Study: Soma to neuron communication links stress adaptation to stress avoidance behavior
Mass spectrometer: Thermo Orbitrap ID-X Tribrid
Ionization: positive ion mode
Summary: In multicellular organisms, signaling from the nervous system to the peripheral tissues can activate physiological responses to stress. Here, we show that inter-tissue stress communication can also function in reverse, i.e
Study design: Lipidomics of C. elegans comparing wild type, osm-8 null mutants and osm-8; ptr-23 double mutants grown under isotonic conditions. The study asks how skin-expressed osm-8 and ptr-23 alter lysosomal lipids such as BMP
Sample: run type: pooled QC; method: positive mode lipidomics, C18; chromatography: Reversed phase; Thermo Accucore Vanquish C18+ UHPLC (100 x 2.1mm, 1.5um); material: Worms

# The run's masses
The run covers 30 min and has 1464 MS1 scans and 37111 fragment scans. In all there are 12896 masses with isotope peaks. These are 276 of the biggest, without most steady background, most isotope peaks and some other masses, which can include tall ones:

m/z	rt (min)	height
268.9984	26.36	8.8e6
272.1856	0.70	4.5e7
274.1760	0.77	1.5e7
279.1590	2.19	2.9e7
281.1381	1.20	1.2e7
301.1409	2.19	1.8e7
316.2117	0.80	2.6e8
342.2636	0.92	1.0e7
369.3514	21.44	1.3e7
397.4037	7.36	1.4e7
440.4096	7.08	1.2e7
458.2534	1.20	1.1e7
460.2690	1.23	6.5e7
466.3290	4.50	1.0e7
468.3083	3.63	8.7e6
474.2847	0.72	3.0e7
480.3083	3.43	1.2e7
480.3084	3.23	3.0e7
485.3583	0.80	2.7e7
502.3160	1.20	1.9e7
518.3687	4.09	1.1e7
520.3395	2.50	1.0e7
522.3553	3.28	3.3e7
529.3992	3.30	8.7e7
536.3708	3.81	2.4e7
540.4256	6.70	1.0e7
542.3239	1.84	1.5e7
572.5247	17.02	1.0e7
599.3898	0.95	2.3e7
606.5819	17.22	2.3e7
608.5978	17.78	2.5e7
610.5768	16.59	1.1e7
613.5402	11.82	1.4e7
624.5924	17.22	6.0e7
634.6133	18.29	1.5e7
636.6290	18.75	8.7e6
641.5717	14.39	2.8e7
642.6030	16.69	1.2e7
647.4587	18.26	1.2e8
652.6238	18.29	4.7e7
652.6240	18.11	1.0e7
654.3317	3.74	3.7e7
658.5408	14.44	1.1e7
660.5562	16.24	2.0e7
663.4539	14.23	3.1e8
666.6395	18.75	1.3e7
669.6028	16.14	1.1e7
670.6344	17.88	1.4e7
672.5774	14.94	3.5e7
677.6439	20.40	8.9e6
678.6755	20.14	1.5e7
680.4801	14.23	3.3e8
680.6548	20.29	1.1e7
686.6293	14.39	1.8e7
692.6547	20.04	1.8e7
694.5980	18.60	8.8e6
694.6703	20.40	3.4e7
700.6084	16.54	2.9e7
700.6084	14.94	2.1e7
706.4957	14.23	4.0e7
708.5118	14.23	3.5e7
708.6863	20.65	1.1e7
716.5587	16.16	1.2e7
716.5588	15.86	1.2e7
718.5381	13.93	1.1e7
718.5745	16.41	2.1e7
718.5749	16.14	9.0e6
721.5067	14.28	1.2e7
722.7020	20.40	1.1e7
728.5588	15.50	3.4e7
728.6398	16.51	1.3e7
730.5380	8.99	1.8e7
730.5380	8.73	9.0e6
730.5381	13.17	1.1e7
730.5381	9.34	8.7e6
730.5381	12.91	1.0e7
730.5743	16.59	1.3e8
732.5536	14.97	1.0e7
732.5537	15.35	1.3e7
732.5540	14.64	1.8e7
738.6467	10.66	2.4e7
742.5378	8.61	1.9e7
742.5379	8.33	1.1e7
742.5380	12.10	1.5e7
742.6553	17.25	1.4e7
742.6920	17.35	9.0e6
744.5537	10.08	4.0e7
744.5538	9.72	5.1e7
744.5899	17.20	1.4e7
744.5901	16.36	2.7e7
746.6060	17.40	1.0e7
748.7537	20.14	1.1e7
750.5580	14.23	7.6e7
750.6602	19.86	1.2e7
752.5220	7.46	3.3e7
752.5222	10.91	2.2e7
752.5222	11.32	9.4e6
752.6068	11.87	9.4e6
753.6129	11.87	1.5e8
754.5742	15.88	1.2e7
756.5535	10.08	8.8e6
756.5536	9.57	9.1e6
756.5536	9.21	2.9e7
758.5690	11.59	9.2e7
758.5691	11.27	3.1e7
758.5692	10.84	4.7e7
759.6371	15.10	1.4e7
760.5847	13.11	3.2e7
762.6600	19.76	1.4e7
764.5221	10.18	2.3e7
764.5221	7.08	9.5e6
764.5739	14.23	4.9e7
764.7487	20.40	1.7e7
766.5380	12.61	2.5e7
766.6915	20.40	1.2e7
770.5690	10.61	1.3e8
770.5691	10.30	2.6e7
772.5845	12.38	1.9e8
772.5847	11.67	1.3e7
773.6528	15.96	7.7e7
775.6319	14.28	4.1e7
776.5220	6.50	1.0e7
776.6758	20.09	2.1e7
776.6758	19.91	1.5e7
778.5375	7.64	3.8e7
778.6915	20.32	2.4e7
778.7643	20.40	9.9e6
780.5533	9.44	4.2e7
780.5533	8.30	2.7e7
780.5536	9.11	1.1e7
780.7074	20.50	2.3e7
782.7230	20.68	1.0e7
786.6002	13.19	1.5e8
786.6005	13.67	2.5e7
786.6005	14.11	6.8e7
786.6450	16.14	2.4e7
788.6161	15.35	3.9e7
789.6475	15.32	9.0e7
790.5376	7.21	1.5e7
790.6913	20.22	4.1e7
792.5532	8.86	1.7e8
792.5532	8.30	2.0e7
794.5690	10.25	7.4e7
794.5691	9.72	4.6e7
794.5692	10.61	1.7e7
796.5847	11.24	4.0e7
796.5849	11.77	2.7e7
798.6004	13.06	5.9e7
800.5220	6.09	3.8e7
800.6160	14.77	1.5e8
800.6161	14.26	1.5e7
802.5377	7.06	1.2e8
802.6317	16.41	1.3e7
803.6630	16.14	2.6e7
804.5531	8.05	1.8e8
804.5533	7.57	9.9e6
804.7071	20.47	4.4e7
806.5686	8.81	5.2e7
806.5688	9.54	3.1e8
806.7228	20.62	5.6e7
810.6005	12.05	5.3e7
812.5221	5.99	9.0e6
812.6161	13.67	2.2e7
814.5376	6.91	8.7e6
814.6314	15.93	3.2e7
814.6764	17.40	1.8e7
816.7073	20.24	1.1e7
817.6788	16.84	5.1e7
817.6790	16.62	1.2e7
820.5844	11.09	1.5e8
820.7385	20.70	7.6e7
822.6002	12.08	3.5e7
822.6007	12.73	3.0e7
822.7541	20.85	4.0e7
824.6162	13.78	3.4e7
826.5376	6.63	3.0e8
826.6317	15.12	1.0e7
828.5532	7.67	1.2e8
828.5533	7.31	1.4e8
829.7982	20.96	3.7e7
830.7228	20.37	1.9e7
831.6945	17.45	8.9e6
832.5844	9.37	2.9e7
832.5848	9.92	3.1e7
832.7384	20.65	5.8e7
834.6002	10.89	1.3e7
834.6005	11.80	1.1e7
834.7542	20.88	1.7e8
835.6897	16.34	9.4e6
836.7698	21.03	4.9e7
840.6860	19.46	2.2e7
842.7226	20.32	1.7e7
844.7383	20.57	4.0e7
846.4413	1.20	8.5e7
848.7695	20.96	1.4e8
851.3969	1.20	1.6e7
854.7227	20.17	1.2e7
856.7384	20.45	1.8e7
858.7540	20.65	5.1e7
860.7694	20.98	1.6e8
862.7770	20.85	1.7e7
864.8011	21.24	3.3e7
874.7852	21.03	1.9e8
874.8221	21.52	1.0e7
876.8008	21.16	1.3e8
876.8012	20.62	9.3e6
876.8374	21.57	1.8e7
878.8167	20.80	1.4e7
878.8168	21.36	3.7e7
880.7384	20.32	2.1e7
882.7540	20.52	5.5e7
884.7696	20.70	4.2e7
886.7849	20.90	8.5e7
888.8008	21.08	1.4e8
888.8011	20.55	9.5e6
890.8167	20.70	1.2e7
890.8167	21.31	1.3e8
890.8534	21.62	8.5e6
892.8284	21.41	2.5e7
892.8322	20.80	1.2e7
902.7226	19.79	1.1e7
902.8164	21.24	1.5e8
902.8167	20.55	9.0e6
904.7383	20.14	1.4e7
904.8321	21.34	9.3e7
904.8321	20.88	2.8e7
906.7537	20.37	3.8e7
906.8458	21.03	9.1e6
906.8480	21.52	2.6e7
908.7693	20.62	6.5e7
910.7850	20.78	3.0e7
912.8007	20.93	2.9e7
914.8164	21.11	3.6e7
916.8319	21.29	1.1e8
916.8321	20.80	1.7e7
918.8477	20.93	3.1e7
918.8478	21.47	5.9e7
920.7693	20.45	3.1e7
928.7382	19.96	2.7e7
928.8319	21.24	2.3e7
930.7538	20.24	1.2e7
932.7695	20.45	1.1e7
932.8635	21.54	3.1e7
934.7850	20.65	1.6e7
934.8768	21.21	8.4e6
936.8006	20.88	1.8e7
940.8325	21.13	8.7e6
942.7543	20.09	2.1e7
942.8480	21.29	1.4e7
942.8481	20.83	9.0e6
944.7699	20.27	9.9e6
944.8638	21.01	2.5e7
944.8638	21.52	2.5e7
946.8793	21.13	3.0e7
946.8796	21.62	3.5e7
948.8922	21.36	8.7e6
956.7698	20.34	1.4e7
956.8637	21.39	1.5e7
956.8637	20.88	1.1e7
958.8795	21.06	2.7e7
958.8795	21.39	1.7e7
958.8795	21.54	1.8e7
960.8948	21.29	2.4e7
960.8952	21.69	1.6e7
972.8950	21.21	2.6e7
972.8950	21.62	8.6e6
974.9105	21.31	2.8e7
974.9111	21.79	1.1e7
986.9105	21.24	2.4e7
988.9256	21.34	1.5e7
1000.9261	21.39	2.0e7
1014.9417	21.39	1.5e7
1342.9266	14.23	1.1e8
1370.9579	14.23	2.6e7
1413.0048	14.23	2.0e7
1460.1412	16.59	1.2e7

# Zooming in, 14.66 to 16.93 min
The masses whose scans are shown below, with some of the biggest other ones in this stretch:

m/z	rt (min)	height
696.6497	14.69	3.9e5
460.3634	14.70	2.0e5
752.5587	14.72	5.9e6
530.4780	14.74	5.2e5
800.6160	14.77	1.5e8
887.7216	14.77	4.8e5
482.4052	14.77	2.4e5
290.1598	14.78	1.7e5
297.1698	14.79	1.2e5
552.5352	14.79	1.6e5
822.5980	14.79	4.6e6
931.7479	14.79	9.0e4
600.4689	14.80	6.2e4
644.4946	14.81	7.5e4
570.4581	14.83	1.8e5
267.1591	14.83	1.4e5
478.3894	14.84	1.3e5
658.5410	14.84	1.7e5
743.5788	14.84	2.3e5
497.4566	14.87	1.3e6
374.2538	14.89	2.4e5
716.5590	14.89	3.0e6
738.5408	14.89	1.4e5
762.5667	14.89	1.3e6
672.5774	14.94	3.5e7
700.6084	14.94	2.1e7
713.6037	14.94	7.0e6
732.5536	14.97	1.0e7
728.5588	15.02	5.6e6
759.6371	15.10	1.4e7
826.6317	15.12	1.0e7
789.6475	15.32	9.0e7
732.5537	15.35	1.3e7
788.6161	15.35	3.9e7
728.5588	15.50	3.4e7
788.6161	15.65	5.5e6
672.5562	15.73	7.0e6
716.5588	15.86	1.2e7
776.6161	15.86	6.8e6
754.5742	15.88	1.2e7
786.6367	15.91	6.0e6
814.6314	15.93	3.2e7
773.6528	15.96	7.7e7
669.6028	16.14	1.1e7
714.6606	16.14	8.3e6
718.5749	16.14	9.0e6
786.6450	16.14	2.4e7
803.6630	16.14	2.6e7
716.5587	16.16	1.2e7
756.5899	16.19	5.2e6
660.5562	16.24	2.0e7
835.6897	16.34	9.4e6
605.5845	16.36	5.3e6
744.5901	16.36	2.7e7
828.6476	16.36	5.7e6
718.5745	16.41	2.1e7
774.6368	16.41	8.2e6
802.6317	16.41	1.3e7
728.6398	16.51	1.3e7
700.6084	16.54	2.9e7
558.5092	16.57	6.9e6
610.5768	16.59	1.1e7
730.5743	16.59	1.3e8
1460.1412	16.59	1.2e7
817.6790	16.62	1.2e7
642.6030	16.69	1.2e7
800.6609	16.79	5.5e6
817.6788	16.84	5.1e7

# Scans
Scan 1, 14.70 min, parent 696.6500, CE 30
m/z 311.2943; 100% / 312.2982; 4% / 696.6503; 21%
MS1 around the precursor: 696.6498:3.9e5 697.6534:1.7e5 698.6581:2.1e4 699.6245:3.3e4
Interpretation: Composition C43H86NO5+; not identified further.
Fragment ions: 696.6503 C43H86NO5+ (precursor); 311.2943 C20H39O2+
Ranked candidates for C43H86NO5 [M]+: 2-hydroxyethyl-methyl-bis(2-octadecanoyloxyethyl)azanium, CCCCCCCCCCCCCCCCCC(=O)OCC[N+](C)(CCO)CCOC(=O)CCCCCCCCCCCCCCCCC 0.26; none of these 0.74

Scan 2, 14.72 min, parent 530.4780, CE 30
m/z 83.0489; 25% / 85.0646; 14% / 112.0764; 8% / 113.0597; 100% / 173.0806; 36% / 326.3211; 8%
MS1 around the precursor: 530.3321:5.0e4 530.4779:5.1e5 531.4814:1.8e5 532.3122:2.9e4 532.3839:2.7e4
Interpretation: Composition C31H64NO5+; not identified further.
Fragment ions: 173.0806 C8H13O4+; 113.0597 C6H9O2+; 85.0646 C5H9O+; 83.0489 C5H7O+

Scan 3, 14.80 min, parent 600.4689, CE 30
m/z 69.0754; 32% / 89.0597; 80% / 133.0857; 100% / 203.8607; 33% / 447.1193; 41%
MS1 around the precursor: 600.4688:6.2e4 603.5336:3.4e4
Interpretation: Tentatively Polidocanol, CCCCCCCCCCCCOCCOCCOCCOCCOCCOCCOCCOCCOCCO or a related isomer (C30H62O10, [M+NH4]+). A better scan would help confirm this.
Fragment ions: 133.0857 C6H13O3+; 89.0597 C4H9O2+

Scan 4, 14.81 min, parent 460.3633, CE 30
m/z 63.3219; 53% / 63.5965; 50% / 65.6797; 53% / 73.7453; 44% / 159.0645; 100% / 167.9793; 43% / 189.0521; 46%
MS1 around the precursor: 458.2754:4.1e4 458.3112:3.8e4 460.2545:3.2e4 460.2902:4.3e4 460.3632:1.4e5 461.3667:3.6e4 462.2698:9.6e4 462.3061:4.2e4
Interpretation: Composition C25H50NO6+; not identified further. A better scan would help confirm this. Some main peaks are unassigned, so the spectrum may be mixed.

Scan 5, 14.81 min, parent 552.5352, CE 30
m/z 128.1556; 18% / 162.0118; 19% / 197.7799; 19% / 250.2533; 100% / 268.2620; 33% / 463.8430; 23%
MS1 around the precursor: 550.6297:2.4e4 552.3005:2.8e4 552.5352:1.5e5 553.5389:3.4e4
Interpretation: Tentatively the lipid Cer 35:1;O2 (C35H69NO3, [M+H]+).
Fragment ions: 250.2533 C17H32N+

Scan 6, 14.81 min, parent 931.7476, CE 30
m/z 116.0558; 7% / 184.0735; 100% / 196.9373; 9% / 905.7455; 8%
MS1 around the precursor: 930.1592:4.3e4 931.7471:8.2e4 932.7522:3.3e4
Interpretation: Likely the lipid PS O-46:2 (C52H100NO9P, [M+NH4]+).
Fragment ions: 184.0735 C5H15NO4P+

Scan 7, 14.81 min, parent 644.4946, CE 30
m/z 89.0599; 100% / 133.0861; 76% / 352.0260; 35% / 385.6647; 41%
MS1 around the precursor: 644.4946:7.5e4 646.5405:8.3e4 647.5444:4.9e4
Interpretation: Tentatively CCCCCCCCCCCCOCCOCCOCCOCCOCCOCCOCCOCCOCCOCCO or a related isomer (C32H66O11, [M+NH4]+).
Fragment ions: 133.0861 C6H13O3+; 89.0599 C4H9O2+

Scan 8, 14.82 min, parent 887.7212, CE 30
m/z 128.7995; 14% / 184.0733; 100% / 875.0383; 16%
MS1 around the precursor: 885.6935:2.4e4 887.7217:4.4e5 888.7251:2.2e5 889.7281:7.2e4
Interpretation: Best ion formula, uncertain: C50H100N2O8P+. Likely class: Glycerophospholipids. A better scan would help confirm this.
Fragment ions: 184.0733 C5H15NO4P+

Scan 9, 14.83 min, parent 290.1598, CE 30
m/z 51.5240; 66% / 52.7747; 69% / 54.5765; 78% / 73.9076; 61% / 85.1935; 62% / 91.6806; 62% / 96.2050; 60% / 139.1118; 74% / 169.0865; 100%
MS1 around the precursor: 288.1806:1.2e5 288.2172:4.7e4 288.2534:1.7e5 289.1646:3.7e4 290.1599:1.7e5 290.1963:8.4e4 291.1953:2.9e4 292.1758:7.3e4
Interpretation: Best ion formula, uncertain: C13H24NO6+. A better scan would help confirm this. Some main peaks are unassigned, so the spectrum may be mixed.

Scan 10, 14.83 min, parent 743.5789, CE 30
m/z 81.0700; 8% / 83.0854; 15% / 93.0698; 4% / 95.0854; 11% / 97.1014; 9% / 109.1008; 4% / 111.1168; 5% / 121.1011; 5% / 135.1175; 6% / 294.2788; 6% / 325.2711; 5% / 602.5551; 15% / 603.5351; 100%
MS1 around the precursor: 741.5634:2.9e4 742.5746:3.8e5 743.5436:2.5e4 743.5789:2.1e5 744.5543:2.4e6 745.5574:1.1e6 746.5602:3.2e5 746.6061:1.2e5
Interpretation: Best ion formula, uncertain: C42H81NO7P+. The selected precursor is its M+1 isotope peak.

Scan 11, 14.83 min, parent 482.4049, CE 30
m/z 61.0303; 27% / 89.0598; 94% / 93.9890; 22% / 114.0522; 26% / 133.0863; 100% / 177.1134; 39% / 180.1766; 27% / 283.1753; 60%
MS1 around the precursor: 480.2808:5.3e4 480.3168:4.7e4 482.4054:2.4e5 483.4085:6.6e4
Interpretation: Tentatively CCCCCCCCCCCCCOCCOCCOCCOCCOCCOCCO or a related isomer (C25H52O7, [M+NH4]+).
Fragment ions: 283.1753 C12H27O7+
Ranked candidates for C25H52O7 [M+NH4]+: CCCCCCCCCCCCCOCCOCCOCCOCCOCCOCCO 0.44; none of these 0.56

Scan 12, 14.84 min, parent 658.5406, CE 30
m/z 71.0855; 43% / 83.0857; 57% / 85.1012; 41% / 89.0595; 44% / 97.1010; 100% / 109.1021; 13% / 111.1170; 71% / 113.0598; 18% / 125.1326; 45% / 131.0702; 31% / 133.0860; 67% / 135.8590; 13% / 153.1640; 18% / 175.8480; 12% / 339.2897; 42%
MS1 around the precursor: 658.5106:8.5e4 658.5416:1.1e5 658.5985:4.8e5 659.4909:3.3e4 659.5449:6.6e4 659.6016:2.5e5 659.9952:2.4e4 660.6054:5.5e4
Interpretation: Best ion formula, uncertain: C41H72NO5+. A better scan would help confirm this. The spectrum may be mixed.
Fragment ions: 339.2897 C21H39O3+; 153.1640 C11H21+; 131.0702 C6H11O3+; 125.1326 C9H17+; 113.0598 C6H9O2+; 111.1170 C8H15+; 97.1010 C7H13+; 85.1012 C6H13+; 83.0857 C6H11+; 71.0855 C5H11+

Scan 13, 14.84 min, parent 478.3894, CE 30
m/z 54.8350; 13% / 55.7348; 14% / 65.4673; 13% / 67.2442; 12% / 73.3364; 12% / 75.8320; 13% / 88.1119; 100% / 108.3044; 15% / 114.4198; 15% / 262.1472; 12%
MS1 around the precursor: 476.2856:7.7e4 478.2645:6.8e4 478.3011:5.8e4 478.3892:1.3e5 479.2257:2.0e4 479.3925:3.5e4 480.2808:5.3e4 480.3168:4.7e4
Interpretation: Composition C29H52NO4+; not identified further. A better scan would help confirm this. Some main peaks are unassigned, so the spectrum may be mixed.

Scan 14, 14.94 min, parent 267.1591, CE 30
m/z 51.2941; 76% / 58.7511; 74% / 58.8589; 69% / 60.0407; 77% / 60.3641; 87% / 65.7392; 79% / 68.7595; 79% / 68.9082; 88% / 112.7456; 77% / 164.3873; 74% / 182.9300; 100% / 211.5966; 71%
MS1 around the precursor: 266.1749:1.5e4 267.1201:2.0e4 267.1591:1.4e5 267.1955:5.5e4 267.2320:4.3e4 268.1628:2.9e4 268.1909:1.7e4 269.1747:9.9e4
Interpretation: Best ion formula, uncertain: C15H23O4+. A better scan would help confirm this. Some main peaks are unassigned, so the spectrum may be mixed.

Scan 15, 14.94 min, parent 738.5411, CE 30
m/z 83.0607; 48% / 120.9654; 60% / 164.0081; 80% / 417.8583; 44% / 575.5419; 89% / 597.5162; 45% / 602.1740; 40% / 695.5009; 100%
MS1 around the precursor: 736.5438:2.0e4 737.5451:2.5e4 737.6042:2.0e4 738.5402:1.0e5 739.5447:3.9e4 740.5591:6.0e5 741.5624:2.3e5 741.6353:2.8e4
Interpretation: Best ion formula, uncertain: C40H78NNaO7P+. A better scan would help confirm this.

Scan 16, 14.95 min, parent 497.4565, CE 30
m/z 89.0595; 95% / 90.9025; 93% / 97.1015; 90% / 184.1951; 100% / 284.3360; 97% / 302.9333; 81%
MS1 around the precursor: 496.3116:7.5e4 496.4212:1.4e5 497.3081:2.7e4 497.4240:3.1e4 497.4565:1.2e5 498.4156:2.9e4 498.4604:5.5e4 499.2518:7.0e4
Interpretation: Best ion formula, uncertain: C31H61O4+. A better scan would help confirm this. Some main peaks are unassigned, so the spectrum may be mixed.

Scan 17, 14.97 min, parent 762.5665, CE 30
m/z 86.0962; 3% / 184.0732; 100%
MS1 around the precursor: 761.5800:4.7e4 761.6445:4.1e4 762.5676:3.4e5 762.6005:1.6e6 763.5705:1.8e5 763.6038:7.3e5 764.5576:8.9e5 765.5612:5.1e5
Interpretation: Tentatively the lipid PC 33:1;O (C41H81NO9P, [M]+). The spectrum may be mixed.
Fragment ions: 184.0732 C5H15NO4P+

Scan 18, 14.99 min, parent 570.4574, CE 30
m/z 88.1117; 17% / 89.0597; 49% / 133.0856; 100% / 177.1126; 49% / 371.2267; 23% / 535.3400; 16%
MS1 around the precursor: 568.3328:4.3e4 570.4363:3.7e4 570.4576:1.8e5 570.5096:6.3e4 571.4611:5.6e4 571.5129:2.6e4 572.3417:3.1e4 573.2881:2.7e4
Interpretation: Likely formula C29H60O9 ([M+NH4]+, ion C29H64NO9+).
Fragment ions: 371.2267 C16H35O9+; 177.1126 C8H17O4+; 133.0856 C6H13O3+; 89.0597 C4H9O2+
Ranked candidates for C29H60O9 [M+NH4]+: CCCCCCCCCCCC(C)OCCOCCOCCOCCOCCOCCOCCOCCO 0.26; CCCCCCCCCCCCCOCCOCCOCCOCCOCCOCCOCCOCCO 0.14; CCCCCCCCCCC(CC)OCCOCCOCCOCCOCCOCCOCCOCCO (in silico) 0.04; CCCCCCC(CCCCCC)OCCOCCOCCOCCOCCOCCOCCOCCO (in silico) 0.03; none of these 0.53

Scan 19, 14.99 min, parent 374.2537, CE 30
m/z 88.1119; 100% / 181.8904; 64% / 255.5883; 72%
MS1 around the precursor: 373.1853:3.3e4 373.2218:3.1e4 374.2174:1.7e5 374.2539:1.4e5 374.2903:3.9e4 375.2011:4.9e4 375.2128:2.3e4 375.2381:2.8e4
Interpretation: Best ion formula, uncertain: C19H36NO6+. A better scan would help confirm this. Some main peaks are unassigned, so the spectrum may be mixed. The spectrum may be mixed.

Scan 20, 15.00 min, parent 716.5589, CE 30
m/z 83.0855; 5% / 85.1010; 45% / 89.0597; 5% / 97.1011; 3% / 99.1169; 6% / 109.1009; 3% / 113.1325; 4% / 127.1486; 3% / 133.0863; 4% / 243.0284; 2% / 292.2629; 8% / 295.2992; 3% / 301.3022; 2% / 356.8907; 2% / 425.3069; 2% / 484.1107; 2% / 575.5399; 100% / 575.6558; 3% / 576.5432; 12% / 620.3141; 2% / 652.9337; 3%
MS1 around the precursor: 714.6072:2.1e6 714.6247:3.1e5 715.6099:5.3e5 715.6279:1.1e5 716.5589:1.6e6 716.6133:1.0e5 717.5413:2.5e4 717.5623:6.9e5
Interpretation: Composition C40H79NO7P+; not identified further.
Fragment ions: 575.5399 C38H71O3+; 292.2629 C19H34NO+; 99.1169 C7H15+; 85.1010 C6H13+; 83.0855 C6H11+

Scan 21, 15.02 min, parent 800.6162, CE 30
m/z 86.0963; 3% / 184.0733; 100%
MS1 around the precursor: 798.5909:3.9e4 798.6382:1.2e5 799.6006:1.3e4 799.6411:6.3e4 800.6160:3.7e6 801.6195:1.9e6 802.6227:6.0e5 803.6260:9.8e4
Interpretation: Likely formula C45H86NO8P ([M+H]+, ion C45H87NO8P+).
Fragment ions: 184.0733 C5H15NO4P+

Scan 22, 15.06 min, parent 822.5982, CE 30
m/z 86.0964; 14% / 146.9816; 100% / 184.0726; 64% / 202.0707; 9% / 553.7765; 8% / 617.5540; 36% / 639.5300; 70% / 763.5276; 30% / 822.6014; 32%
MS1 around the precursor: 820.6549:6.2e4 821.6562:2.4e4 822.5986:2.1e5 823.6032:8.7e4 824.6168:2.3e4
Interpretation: Best ion formula, uncertain: C45H86NNaO8P+.
Fragment ions: 822.6014 C45H86NNaO8P+ (precursor); 202.0707 C8H12NO5+; 146.9816 C2H5NaO4P+; 86.0964 C5H12N+

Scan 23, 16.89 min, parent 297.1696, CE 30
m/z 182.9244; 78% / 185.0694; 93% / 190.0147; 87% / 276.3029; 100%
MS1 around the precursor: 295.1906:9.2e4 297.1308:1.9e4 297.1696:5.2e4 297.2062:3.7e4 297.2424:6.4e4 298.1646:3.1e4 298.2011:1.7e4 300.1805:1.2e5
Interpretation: Composition C16H25O5+; not identified further. Another ion of the same compound would help confirm this. Some main peaks are unassigned, so the spectrum may be mixed. The spectrum may be mixed.

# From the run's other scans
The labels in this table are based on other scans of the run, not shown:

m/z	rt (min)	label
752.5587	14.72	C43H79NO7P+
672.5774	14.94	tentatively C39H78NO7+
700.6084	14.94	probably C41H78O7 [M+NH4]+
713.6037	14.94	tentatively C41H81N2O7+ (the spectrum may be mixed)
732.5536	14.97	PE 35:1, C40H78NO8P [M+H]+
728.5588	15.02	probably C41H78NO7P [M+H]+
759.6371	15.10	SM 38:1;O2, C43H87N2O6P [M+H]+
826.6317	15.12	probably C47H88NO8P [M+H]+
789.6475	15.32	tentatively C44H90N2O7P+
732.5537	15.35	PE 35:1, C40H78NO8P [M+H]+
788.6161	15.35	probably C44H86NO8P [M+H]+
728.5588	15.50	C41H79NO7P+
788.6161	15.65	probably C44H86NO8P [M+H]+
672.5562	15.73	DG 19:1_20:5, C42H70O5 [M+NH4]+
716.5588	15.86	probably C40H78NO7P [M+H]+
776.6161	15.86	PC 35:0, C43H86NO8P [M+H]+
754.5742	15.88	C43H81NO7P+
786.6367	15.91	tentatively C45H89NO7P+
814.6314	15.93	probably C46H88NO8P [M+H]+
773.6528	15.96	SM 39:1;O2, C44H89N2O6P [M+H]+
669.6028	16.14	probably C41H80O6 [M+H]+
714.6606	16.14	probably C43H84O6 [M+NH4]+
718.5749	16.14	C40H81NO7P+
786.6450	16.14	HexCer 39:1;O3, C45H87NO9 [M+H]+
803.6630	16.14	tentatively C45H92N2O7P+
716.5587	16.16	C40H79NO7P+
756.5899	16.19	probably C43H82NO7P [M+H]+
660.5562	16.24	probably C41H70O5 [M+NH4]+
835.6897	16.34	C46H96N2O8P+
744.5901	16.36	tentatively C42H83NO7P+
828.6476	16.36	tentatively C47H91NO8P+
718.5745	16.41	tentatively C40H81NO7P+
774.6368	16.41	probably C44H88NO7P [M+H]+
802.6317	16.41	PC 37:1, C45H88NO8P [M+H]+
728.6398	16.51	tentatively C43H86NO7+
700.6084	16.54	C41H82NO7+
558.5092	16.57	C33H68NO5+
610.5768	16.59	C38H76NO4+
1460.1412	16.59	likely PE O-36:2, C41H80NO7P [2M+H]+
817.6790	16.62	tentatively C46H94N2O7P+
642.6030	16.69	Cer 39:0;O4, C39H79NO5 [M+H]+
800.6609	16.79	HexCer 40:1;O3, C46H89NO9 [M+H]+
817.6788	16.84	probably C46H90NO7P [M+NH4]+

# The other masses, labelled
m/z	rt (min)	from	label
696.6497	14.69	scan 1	C43H86NO5+
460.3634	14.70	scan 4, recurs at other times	probably C25H50NO6+ (the spectrum may be mixed) (perhaps background, or a peak's tail)
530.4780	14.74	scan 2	C31H64NO5+
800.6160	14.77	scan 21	probably C45H86NO8P [M+H]+
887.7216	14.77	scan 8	tentatively C50H100N2O8P+
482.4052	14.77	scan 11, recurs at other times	tentatively CCCCCCCCCCCCCOCCOCCOCCOCCOCCOCCO or an isomer, C25H52O7 [M+NH4]+, usually a lab contaminant (perhaps background, or a peak's tail)
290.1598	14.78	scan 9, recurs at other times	tentatively C13H24NO6+ (the spectrum may be mixed) (perhaps background, or a peak's tail)
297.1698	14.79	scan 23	probably C16H25O5+ (the spectrum may be mixed)
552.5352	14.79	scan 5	tentatively Cer 35:1;O2, C35H69NO3 [M+H]+
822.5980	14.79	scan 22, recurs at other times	tentatively C45H86NNaO8P+ (perhaps background, or a peak's tail)
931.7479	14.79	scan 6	likely PS O-46:2, C52H100NO9P [M+NH4]+
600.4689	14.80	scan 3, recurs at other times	tentatively Polidocanol or an isomer, C30H62O10 [M+NH4]+, usually a lab contaminant (perhaps background, or a peak's tail)
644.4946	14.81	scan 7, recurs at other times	tentatively CCCCCCCCCCCCOCCOCCOCCOCCOCCOCCOCCOCCOCCOCCO or an isomer, C32H66O11 [M+NH4]+, usually a lab contaminant (perhaps background, or a peak's tail)
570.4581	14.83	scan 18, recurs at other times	probably C29H60O9 [M+NH4]+ (perhaps background, or a peak's tail)
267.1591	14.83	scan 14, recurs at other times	tentatively C15H23O4+ (the spectrum may be mixed) (perhaps background, or a peak's tail)
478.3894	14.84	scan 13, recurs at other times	probably C29H52NO4+ (the spectrum may be mixed) (perhaps background, or a peak's tail)
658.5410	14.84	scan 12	tentatively C41H72NO5+ (the spectrum may be mixed)
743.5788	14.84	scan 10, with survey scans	probably an isotope peak of 742.5746
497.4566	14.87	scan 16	tentatively C31H61O4+ (the spectrum may be mixed)
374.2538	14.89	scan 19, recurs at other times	tentatively C19H36NO6+ (the spectrum may be mixed) (perhaps background, or a peak's tail)
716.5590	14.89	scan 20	C40H79NO7P+
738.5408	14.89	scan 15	tentatively C40H78NNaO7P+
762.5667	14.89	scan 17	tentatively PC 33:1;O, C41H81NO9P [M]+ (the spectrum may be mixed)
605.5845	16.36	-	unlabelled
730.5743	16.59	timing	probably [M+H]+ of the molecule that gives 1460.1412 (likely PE O-36:2)

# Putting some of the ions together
- At 16.59 min, 2 masses probably come from one molecule, likely PE O-36:2 (C41H80NO7P): 1460.1412 [2M+H]+ and 730.5743 [M+H]+.